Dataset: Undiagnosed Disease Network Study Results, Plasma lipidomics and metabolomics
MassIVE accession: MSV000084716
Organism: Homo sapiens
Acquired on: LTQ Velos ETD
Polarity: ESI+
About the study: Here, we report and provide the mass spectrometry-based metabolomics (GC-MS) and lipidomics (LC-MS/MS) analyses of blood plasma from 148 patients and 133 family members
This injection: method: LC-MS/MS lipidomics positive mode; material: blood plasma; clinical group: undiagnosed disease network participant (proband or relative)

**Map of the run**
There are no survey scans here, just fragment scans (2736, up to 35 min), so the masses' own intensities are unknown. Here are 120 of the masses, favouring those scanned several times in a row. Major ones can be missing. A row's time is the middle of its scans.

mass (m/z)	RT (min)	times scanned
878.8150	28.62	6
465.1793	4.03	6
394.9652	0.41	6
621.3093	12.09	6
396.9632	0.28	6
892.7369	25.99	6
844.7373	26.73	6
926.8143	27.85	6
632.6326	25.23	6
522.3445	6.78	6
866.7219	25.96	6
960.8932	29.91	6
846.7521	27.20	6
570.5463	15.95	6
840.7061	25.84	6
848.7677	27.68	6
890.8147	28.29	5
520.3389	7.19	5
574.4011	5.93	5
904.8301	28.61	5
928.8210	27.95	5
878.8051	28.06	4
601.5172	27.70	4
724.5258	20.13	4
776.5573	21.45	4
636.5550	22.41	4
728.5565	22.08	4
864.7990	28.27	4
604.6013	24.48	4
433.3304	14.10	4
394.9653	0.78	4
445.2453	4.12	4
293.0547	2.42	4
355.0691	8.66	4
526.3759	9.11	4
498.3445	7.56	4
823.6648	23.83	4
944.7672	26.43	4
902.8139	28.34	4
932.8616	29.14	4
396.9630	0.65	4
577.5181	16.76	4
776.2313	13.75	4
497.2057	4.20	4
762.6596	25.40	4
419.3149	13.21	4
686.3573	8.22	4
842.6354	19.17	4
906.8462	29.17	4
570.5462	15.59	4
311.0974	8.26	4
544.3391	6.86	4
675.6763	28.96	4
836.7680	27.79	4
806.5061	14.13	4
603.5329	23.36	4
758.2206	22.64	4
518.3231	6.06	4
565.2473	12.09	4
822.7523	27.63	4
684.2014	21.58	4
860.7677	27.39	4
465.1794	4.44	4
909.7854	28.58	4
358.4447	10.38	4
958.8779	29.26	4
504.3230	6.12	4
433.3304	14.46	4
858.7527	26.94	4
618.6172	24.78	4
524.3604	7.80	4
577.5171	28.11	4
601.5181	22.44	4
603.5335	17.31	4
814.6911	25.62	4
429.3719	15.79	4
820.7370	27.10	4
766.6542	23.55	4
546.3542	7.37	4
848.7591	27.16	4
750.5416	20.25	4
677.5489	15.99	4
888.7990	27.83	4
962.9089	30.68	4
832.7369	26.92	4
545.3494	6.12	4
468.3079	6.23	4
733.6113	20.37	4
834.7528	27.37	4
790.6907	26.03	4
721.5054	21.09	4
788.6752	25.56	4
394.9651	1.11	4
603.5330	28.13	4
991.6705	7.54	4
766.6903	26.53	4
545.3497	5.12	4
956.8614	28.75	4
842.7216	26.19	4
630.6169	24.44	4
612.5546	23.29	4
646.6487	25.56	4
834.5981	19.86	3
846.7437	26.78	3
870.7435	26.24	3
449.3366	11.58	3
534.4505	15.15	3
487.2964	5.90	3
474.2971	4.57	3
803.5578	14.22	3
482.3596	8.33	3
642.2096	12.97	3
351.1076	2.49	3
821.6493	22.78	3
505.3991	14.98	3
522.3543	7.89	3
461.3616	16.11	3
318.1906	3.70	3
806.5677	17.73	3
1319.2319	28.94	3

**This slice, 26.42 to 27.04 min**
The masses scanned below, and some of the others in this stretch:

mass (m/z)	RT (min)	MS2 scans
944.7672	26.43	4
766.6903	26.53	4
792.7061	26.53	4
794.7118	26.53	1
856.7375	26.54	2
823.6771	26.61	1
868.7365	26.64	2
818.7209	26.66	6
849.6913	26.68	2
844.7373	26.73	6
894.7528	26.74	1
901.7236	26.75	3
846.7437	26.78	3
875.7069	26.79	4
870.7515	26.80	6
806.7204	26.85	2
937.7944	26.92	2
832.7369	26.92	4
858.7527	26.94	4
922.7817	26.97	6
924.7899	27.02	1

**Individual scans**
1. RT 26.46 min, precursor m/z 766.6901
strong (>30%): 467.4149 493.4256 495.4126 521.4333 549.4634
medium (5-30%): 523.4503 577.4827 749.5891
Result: Best ion formula, uncertain: C47H92NO6+. Some main peaks are unassigned, so the spectrum may be mixed.

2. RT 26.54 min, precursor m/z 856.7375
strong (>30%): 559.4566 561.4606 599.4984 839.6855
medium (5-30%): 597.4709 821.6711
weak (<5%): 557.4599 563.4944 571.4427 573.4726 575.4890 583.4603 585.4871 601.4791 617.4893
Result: Best ion formula, uncertain: C54H98NO6+. Some main peaks are unassigned, so the spectrum may be mixed.

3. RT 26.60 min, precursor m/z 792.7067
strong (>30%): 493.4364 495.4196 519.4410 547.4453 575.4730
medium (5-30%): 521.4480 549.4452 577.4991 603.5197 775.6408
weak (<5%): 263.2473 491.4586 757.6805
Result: The ion is C49H94NO6+. Some main peaks are unassigned, so the spectrum may be mixed.

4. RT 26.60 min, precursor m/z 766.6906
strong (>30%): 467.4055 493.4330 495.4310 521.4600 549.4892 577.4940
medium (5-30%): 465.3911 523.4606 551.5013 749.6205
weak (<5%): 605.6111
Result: The ion is C47H92NO6+. A better scan would help confirm this.

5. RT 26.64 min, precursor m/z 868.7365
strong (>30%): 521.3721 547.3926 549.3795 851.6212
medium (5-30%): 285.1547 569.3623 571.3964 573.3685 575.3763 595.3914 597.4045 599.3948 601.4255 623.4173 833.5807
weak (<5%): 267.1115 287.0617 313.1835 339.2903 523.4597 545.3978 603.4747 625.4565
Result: Best ion formula, uncertain: C55H98NO6+. Some main peaks are unassigned, so the spectrum may be mixed.

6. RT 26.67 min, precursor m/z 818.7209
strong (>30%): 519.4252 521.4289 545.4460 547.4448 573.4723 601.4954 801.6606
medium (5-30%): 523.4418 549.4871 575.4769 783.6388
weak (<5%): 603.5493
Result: The ion is C51H96NO6+. Some main peaks are unassigned, so the spectrum may be mixed.

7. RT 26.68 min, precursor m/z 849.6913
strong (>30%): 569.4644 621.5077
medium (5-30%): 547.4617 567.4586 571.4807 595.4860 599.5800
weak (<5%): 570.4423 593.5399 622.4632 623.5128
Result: The ion is C53H94NaO6+. This ion alone may not settle the call.

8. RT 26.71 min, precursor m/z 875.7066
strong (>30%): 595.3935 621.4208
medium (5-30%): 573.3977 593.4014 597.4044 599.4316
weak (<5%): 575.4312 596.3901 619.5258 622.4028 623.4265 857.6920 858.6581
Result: The ion is C55H96NaO6+. A better scan would help confirm this.

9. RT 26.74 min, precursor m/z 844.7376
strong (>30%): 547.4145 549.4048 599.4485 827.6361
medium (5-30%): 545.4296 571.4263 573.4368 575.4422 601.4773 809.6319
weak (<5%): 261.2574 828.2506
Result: Best ion formula, uncertain: C53H98NO6+. Some main peaks are unassigned, so the spectrum may be mixed.

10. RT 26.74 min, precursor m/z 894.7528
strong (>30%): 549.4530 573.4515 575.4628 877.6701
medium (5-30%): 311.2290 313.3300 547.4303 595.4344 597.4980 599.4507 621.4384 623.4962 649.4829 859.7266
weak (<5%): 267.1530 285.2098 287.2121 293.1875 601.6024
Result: Likely formula C57H96O6 ([M+NH4]+, ion C57H100NO6+).

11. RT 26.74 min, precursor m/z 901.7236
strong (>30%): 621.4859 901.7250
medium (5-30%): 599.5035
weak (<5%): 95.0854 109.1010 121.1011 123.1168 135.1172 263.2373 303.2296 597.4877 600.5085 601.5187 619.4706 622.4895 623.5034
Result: Best ion formula, uncertain: C57H98NaO6+.
Annotated peaks:
95.0854 C7H11+
263.2373 C18H31O+
303.2296 C18H32NaO2+
599.5035 C39H67O4+
901.7250 precursor

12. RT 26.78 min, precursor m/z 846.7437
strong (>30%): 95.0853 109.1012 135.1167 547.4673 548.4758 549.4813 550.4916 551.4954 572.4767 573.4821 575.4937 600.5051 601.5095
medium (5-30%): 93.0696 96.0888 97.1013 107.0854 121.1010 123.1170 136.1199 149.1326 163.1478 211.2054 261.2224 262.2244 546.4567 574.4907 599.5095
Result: The ion is C53H98NO6+. What was isolated is the M+2 isotope of that ion.

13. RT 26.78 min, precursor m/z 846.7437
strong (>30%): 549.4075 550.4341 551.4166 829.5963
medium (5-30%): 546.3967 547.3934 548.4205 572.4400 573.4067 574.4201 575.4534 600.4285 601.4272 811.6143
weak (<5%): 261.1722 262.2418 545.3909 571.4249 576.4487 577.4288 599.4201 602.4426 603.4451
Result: Best ion formula, uncertain: C53H98NO6+. What was isolated is the M+2 isotope of that ion.

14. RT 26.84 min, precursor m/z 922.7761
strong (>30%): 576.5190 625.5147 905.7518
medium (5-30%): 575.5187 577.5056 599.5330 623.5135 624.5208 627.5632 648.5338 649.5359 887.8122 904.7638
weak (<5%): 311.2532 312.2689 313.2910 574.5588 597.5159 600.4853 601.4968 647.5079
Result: Best ion formula, uncertain: C59H102NO6+. What was isolated is the M+2 isotope of that ion.

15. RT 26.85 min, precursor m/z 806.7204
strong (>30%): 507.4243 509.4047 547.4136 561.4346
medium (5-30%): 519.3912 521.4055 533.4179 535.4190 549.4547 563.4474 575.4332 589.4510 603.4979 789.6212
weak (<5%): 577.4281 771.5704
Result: Best ion formula, uncertain: C50H96NO6+. A better scan would help confirm this. Some main peaks are unassigned, so the spectrum may be mixed.

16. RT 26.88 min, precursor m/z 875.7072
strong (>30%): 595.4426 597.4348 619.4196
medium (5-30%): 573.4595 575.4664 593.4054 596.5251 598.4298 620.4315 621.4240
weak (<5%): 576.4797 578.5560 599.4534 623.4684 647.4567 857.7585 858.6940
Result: The ion is C55H96NaO6+. A better scan would help confirm this. Some main peaks are unassigned, so the spectrum may be mixed.

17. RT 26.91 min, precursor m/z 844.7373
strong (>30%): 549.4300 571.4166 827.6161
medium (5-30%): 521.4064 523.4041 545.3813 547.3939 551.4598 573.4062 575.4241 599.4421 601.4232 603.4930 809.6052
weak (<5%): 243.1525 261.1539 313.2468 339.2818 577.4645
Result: Best ion formula, uncertain: C53H98NO6+. Some main peaks are unassigned, so the spectrum may be mixed.

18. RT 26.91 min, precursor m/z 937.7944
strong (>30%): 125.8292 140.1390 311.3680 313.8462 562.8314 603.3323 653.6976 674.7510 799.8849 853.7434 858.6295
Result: Best ion formula, uncertain: C59H105N2O6+. This ion alone may not settle the call.

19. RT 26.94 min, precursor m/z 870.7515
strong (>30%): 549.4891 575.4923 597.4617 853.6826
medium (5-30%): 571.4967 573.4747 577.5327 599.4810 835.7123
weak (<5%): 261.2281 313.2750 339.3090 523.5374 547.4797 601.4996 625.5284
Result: Best ion formula, uncertain: C55H100NO6+.

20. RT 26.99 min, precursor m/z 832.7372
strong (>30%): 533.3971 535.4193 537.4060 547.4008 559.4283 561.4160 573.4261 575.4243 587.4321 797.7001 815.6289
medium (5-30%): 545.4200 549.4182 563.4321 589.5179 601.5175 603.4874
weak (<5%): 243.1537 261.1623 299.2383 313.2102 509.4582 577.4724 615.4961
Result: Best ion formula, uncertain: C52H98NO6+. Some main peaks are unassigned, so the spectrum may be mixed.

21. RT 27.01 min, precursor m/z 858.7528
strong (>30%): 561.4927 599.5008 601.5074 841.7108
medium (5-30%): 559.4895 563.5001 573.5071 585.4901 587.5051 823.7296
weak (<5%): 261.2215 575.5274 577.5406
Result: The ion is C54H100NO6+. A better scan would help confirm this.

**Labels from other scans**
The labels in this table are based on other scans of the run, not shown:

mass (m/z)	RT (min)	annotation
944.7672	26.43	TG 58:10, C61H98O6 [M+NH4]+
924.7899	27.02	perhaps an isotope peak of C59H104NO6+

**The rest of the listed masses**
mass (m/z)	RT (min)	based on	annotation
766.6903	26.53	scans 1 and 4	tentatively C47H92NO6+ (the spectrum may be mixed)
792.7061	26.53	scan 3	probably C49H94NO6+ (the spectrum may be mixed)
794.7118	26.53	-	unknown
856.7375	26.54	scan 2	tentatively C54H98NO6+ (the spectrum may be mixed)
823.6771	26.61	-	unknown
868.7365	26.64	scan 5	tentatively C55H98NO6+ (the spectrum may be mixed)
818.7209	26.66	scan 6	probably C51H96NO6+ (the spectrum may be mixed)
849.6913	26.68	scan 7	probably C53H94NaO6+
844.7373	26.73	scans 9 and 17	tentatively C53H98NO6+ (the spectrum may be mixed)
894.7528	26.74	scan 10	probably C57H96O6 [M+NH4]+
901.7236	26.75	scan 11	tentatively C57H98NaO6+
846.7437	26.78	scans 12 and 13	perhaps an isotope peak of C53H98NO6+
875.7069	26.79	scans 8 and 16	probably C55H96NaO6+
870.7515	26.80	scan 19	tentatively C55H100NO6+
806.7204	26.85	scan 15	tentatively C50H96NO6+ (the spectrum may be mixed)
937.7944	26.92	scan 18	tentatively C59H105N2O6+
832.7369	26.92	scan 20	tentatively C52H98NO6+ (the spectrum may be mixed)
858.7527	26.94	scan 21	probably C54H100NO6+
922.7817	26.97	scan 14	perhaps an isotope peak of C59H102NO6+